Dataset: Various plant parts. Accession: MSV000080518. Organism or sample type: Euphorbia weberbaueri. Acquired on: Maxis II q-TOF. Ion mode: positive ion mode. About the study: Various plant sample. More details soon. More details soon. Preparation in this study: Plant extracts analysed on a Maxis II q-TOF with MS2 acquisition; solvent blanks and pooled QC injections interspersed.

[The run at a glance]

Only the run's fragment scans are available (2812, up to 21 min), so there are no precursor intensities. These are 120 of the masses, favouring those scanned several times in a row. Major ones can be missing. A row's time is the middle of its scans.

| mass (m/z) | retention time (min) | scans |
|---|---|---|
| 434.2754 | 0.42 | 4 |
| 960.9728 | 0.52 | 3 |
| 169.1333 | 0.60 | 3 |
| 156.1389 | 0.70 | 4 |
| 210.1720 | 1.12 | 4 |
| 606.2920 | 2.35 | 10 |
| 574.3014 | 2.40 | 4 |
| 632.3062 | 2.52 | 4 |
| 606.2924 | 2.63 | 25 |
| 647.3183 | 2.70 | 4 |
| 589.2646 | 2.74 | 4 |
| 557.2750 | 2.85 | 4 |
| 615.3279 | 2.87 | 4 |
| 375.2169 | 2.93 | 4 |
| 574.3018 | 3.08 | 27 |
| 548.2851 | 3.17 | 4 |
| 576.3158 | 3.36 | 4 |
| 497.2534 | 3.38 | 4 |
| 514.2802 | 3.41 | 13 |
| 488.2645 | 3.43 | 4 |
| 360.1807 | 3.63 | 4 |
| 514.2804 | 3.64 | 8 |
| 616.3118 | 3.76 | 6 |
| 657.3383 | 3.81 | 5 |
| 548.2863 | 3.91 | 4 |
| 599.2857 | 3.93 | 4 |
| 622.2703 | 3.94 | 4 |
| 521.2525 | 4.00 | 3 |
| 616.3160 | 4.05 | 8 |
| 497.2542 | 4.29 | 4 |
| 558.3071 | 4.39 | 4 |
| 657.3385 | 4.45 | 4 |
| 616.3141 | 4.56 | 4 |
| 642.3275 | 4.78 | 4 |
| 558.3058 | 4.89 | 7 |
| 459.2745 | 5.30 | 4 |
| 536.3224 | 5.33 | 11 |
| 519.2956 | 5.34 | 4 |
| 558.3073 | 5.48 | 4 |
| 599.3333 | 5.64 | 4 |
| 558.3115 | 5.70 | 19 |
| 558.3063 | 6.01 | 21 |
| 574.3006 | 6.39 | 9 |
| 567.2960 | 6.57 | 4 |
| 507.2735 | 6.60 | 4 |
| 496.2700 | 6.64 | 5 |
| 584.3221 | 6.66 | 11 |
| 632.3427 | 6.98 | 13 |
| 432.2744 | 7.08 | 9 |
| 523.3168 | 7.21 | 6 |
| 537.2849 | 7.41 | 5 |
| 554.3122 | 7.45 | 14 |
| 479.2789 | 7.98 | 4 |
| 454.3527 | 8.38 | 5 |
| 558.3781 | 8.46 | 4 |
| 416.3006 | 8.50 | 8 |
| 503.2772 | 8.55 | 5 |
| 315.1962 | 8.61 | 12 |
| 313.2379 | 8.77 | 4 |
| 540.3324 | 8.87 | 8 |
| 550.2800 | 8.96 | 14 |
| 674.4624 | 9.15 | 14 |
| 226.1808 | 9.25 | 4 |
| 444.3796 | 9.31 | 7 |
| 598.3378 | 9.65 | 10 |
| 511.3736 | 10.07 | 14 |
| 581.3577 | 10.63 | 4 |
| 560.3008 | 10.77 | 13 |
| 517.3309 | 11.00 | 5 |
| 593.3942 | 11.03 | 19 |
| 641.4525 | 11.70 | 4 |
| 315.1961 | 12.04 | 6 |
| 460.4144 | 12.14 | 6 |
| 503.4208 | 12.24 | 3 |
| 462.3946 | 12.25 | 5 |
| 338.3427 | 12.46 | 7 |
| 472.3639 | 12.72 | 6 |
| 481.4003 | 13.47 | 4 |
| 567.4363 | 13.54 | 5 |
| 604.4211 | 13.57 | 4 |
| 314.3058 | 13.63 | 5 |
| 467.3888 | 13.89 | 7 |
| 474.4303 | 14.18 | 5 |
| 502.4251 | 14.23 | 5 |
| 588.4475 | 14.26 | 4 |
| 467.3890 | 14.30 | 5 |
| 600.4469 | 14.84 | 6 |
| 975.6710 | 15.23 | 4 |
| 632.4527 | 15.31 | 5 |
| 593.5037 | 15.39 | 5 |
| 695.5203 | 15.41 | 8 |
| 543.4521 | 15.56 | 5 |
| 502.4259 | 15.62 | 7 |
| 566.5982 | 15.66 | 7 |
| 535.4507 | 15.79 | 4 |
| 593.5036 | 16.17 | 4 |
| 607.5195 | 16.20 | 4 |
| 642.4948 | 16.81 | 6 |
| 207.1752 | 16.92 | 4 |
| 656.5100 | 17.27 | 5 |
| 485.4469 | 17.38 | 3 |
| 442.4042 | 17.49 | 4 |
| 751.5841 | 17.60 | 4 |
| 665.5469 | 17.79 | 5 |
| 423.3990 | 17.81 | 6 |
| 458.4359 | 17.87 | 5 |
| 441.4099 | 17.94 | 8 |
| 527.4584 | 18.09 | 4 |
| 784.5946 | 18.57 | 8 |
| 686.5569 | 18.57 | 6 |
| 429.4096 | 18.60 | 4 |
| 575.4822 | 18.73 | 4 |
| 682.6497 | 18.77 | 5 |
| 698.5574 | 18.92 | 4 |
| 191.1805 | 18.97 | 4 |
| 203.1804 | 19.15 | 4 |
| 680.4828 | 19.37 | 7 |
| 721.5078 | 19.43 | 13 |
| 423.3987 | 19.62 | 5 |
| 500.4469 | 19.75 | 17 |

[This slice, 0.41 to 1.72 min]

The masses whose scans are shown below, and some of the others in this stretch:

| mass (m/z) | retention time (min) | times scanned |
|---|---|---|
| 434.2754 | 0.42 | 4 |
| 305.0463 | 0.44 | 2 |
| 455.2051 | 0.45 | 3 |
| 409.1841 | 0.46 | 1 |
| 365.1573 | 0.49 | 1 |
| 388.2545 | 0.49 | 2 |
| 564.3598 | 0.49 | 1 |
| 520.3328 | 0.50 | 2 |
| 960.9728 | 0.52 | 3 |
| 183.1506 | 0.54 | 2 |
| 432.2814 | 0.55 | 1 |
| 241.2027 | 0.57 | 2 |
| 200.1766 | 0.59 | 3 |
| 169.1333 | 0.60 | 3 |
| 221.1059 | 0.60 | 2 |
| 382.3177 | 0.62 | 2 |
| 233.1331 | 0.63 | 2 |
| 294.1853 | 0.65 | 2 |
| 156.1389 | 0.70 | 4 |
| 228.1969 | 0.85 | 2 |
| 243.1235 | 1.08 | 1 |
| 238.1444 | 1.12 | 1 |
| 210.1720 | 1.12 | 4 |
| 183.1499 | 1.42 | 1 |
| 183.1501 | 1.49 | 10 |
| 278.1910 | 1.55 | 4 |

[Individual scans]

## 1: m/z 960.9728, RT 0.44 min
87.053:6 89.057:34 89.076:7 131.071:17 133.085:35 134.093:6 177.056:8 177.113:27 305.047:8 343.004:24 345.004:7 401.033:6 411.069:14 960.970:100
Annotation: Small ions: 87.053 C3H7N2O+.

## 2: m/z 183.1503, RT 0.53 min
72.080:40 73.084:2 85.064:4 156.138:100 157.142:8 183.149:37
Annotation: Likely formula C10H18N2O ([M+H]+, ion C10H19N2O+).
Annotated peaks:
- 72.080: C4H10N+
- 156.138: C9H18NO+ (loss of HCN)
- 183.149: precursor

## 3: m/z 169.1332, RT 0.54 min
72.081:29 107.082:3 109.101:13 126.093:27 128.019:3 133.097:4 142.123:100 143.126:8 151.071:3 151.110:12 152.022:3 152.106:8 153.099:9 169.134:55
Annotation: Likely formula C9H16N2O ([M+H]+, ion C9H17N2O+). This scan alone may not settle the call.
Annotated peaks:
- 72.081: C4H10N+ (loss of C5H7NO)
- 109.101: C8H13+ (loss of CH4N2O)
- 142.123: C8H16NO+ (loss of HCN)
- 152.106: C9H14NO+ (loss of NH3)
- 169.134: precursor

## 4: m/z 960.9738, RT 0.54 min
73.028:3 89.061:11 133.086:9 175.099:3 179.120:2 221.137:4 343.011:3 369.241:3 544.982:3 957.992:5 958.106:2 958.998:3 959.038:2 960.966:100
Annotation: Small ions: 89.061 C4H9O2+, 73.028 C3H5O2+.

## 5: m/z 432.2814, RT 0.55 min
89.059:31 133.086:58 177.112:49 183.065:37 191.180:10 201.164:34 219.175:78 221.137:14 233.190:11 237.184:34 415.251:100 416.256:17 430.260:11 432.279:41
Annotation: [M+NH4]+ of C18H38O10, probably Nonaethylene glycol, OCCOCCOCCOCCOCCOCCOCCOCCOCCO. Likely class: Organooxygen compounds. This scan alone may not settle the call.
Annotated peaks:
- 89.059: C4H9O2+
- 133.086: C6H13O3+
- 177.112: C8H17O4+
- 183.065: C9H11O4+
- 191.180: C14H23+
- 201.164: C15H21+
- 219.175: C15H23O+
- 221.137: C10H21O5+
- 233.190: C16H25O+
- 237.184: C15H25O2+
- 415.251: C18H39O10+ (loss of NH3)
- 432.279: precursor
Ranked candidates for C18H38O10 [M+NH4]+:
- 0.79 Nonaethylene glycol, OCCOCCOCCOCCOCCOCCOCCOCCOCCO
- 0.21 something else

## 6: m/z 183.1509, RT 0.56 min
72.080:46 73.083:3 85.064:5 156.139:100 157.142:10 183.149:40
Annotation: Ion formula probably C10H19N2O+.
Annotated peaks:
- 72.080: C4H10N+
- 85.064: C5H9O+ (loss of C5H10N2)
- 156.139: C9H18NO+ (loss of HCN)
- 183.149: precursor

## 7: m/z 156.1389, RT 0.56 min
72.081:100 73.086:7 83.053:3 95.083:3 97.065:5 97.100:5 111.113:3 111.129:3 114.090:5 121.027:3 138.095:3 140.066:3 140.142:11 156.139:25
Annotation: Composition C9H18NO+; not identified further.
Annotated peaks:
- 72.081: C4H10N+ (loss of C5H8O)
- 97.065: C6H9O+ (loss of C3H9N)
- 97.100: C7H13+ (loss of C2H5NO)
- 114.090: C6H12NO+ (loss of C3H6)
- 156.139: precursor

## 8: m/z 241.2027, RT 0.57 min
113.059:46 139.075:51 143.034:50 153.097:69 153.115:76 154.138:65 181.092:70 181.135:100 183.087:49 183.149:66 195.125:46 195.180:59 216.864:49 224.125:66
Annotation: Composition C12H25N4O+; not identified further. Another ion of the same compound would help confirm this.

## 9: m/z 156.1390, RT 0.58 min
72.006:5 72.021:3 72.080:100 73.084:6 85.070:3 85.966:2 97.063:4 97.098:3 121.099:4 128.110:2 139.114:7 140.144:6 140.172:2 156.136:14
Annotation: Ion formula probably C9H18NO+. This scan alone may not settle the call.
Annotated peaks:
- 72.080: C4H10N+ (loss of C5H8O)
- 156.136: precursor

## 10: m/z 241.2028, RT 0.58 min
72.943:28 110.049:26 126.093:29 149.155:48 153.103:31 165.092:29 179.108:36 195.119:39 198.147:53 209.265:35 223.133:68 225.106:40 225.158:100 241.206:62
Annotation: Composition C12H25N4O+; not identified further. Another ion of the same compound would help confirm this.

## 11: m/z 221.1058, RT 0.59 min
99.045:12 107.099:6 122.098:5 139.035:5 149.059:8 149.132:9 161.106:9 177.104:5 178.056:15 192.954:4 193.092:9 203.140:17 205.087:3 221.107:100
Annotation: Ion formula probably C10H18KN2O+. Another ion of the same compound would help confirm this.

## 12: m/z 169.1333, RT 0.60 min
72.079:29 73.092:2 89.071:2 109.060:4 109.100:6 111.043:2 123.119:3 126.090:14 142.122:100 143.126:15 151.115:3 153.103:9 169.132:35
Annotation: Likely formula C9H16N2O ([M+H]+, ion C9H17N2O+).
Annotated peaks:
- 72.079: C4H10N+ (loss of C5H7NO)
- 109.100: C8H13+ (loss of CH4N2O)
- 126.090: C7H12NO+ (loss of C2H5N)
- 142.122: C8H16NO+ (loss of HCN)
- 153.103: C8H13N2O+ (loss of CH4)
- 169.132: precursor

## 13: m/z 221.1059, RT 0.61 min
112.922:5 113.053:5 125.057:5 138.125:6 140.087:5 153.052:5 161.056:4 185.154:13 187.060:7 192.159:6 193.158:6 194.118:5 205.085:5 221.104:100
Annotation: Ion formula probably C10H18KN2O+. Another ion of the same compound would help confirm this.

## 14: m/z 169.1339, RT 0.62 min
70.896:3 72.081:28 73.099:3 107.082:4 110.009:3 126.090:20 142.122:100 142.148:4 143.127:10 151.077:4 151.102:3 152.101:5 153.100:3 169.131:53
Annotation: Likely formula C9H16N2O ([M+H]+, ion C9H17N2O+). This scan alone may not settle the call.
Annotated peaks:
- 72.081: C4H10N+ (loss of C5H7NO)
- 126.090: C7H12NO+ (loss of C2H5N)
- 142.122: C8H16NO+ (loss of HCN)
- 169.131: precursor

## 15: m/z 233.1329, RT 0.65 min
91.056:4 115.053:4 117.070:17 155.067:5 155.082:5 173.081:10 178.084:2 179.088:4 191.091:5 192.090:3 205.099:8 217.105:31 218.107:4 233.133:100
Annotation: Ion formula probably C18H17+. Possibly formed in the source.

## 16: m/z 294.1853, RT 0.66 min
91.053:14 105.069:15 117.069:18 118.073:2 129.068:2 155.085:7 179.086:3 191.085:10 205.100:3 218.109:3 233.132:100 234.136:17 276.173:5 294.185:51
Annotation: Composition C20H24NO+; not identified further. Likely class: Dibenzocycloheptenes.
Annotated peaks:
- 91.053: C7H7+
- 105.069: C8H9+
- 117.069: C9H9+
- 155.085: C12H11+
- 191.085: C15H11+
- 233.132: C18H17+ (loss of C2H7NO)
- 276.173: C20H22N+ (loss of H2O)
- 294.185: precursor

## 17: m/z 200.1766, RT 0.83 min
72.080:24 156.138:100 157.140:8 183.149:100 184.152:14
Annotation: Composition C10H22N3O+; not identified further.
Annotated peaks:
- 72.080: C4H10N+
- 156.138: C9H18NO+ (loss of CH4N2)
- 183.149: C10H19N2O+ (loss of NH3)
Ranked candidates for C10H18N2O [M+NH4]+:
- 0.16 N-(1-cyano-2-methylpropyl)-2,2-dimethylpropanamide, CC(C)C(C#N)NC(=O)C(C)(C)C
- 0.10 N-(2-cyanobutan-2-yl)-2,2-dimethylpropanamide, CCC(C)(C#N)NC(=O)C(C)(C)C
- 0.06 N-(1-cyanobutyl)-2,2-dimethylpropanamide, CCCC(C#N)NC(=O)C(C)(C)C
- 0.05 N-(1-cyano-2-methylpropyl)-3-methylbutanamide, CC(C)CC(=O)NC(C#N)C(C)C
- 0.63 something else

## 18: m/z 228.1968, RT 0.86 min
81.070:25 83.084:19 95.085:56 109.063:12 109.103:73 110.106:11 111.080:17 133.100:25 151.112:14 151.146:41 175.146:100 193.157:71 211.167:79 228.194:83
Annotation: Composition C13H26NO2+; not identified further.
Annotated peaks:
- 81.070: C6H9+
- 83.084: C6H11+
- 95.085: C7H11+
- 109.063: C7H9O+
- 111.080: C7H11O+
- 133.100: C10H13+
- 151.112: C10H15O+
- 175.146: C13H19+ (loss of 2 H2O + NH3)
- 193.157: C13H21O+ (loss of H2O + NH3)
- 211.167: C13H23O2+ (loss of NH3)
- 228.194: precursor

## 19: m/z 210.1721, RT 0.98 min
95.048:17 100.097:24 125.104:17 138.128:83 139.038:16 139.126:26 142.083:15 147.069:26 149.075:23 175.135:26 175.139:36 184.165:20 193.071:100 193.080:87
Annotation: Mass differences fit H2O + NH3 to 175.135. Small ions: 138.128 C9H16N+.

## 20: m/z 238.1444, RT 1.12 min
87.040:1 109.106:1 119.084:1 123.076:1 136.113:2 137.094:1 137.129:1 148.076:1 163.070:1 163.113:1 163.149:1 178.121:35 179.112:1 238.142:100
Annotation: Likely formula C13H19NO3 ([M+H]+, ion C13H20NO3+).
Annotated peaks:
- 136.113: C9H14N+
- 178.121: C11H16NO+ (loss of C2H4O2)
- 238.142: precursor

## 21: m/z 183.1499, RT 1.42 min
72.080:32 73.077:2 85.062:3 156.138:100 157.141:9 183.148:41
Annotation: Likely formula C10H18N2O ([M+H]+, ion C10H19N2O+).
Annotated peaks:
- 72.080: C4H10N+
- 156.138: C9H18NO+ (loss of HCN)
- 183.148: precursor

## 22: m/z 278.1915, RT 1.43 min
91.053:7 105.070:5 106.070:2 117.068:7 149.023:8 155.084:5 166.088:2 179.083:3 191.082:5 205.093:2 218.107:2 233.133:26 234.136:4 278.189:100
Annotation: Composition C20H24N+; not identified further. Likely class: Dibenzocycloheptenes.
Annotated peaks:
- 91.053: C7H7+
- 105.070: C8H9+
- 117.068: C9H9+
- 155.084: C12H11+
- 233.133: C18H17+ (loss of C2H7N)
- 278.189: precursor

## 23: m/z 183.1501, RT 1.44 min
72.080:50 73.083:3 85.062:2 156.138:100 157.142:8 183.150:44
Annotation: Likely formula C10H18N2O ([M+H]+, ion C10H19N2O+).
Annotated peaks:
- 72.080: C4H10N+
- 156.138: C9H18NO+ (loss of HCN)
- 183.150: precursor

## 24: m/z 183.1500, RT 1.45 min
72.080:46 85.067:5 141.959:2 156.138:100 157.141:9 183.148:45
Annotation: Likely formula C10H18N2O ([M+H]+, ion C10H19N2O+).
Annotated peaks:
- 72.080: C4H10N+
- 156.138: C9H18NO+ (loss of HCN)
- 183.148: precursor

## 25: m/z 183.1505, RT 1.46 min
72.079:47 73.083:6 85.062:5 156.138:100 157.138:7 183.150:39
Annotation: Likely formula C10H18N2O ([M+H]+, ion C10H19N2O+).
Annotated peaks:
- 72.079: C4H10N+
- 156.138: C9H18NO+ (loss of HCN)
- 183.150: precursor

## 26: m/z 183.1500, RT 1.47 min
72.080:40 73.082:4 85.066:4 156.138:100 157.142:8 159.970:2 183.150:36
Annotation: Likely formula C10H18N2O ([M+H]+, ion C10H19N2O+).
Annotated peaks:
- 72.080: C4H10N+
- 85.066: C5H9O+ (loss of C5H10N2)
- 156.138: C9H18NO+ (loss of HCN)
- 183.150: precursor

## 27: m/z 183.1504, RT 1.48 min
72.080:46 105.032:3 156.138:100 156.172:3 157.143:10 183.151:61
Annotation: Likely formula C10H18N2O ([M+H]+, ion C10H19N2O+).
Annotated peaks:
- 72.080: C4H10N+
- 156.138: C9H18NO+ (loss of HCN)
- 183.151: precursor

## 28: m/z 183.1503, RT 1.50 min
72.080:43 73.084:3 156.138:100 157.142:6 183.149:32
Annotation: Likely formula C10H18N2O ([M+H]+, ion C10H19N2O+).
Annotated peaks:
- 72.080: C4H10N+
- 156.138: C9H18NO+ (loss of HCN)
- 183.149: precursor

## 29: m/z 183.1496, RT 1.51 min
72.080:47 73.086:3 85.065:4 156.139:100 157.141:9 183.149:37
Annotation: Likely formula C10H18N2O ([M+H]+, ion C10H19N2O+).
Annotated peaks:
- 72.080: C4H10N+
- 156.139: C9H18NO+ (loss of HCN)
- 183.149: precursor

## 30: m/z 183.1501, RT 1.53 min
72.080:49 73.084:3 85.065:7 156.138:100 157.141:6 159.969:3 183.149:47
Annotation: Likely formula C10H18N2O ([M+H]+, ion C10H19N2O+).
Annotated peaks:
- 72.080: C4H10N+
- 85.065: C5H9O+ (loss of C5H10N2)
- 156.138: C9H18NO+ (loss of HCN)
- 183.149: precursor

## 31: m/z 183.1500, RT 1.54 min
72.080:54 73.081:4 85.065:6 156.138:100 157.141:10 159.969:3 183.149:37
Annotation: Likely formula C10H18N2O ([M+H]+, ion C10H19N2O+).
Annotated peaks:
- 72.080: C4H10N+
- 85.065: C5H9O+ (loss of C5H10N2)
- 156.138: C9H18NO+ (loss of HCN)
- 183.149: precursor

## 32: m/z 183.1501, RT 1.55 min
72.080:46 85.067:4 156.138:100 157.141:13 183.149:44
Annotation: Likely formula C10H18N2O ([M+H]+, ion C10H19N2O+).
Annotated peaks:
- 72.080: C4H10N+
- 156.138: C9H18NO+ (loss of HCN)
- 183.149: precursor

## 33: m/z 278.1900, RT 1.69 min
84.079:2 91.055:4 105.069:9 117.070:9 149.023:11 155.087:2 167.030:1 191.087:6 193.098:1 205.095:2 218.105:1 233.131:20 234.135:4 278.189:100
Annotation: Composition C20H24N+; not identified further. Likely class: Dibenzocycloheptenes.
Annotated peaks:
- 84.079: C5H10N+
- 91.055: C7H7+
- 105.069: C8H9+
- 117.070: C9H9+
- 155.087: C12H11+
- 191.087: C15H11+ (loss of C5H13N)
- 193.098: C15H13+ (loss of C5H11N)
- 233.131: C18H17+ (loss of C2H7N)
- 278.189: precursor

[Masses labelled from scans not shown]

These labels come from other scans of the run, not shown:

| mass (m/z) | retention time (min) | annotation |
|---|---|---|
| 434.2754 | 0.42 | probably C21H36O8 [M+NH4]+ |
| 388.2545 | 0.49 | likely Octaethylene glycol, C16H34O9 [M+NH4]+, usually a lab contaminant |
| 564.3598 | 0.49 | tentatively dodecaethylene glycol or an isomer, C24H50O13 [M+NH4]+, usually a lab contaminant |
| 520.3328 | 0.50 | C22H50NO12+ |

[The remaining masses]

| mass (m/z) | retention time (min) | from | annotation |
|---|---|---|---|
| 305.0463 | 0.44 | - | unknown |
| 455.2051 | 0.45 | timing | probably [M+K]+ of the molecule that gives 434.2754 (C21H36O8) |
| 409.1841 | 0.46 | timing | probably [M+K]+ of the molecule that gives 388.2545 (likely Octaethylene glycol), usually a lab contaminant |
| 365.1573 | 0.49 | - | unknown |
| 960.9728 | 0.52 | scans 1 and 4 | unknown |
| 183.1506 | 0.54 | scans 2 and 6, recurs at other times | probably C10H18N2O [M+H]+ (perhaps background, or a peak's tail) |
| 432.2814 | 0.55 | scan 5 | likely Nonaethylene glycol, C18H38O10 [M+NH4]+, usually a lab contaminant |
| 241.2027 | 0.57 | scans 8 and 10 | probably C12H25N4O+ |
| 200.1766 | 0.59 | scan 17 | C10H22N3O+ |
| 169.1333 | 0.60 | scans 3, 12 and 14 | probably C9H16N2O [M+H]+ |
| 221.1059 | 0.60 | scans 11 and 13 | tentatively C10H18KN2O+ |
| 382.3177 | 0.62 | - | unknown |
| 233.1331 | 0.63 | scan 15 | tentatively C18H17+ |
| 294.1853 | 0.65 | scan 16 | C20H24NO+ |
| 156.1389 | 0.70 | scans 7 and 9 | C9H18NO+ |
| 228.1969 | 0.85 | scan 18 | C13H26NO2+ |
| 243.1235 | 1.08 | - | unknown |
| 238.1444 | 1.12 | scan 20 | probably C13H19NO3 [M+H]+ |
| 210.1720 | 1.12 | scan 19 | unknown |
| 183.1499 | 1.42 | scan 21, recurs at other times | probably C10H18N2O [M+H]+ (perhaps background, or a peak's tail) |
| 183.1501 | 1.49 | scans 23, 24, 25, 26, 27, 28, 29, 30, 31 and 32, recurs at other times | probably C10H18N2O [M+H]+ (perhaps background, or a peak's tail) |
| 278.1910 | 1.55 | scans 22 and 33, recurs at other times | C20H24N+ (perhaps background, or a peak's tail) |

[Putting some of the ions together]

- At 0.42 min, 2 masses probably come from one molecule, C21H36O8: 434.2754 [M+NH4]+ and 455.2051 [M+K]+.
- At 0.49 min, 2 masses probably come from one molecule, likely Octaethylene glycol (C16H34O9), usually a lab contaminant: 388.2545 [M+NH4]+ and 409.1841 [M+K]+.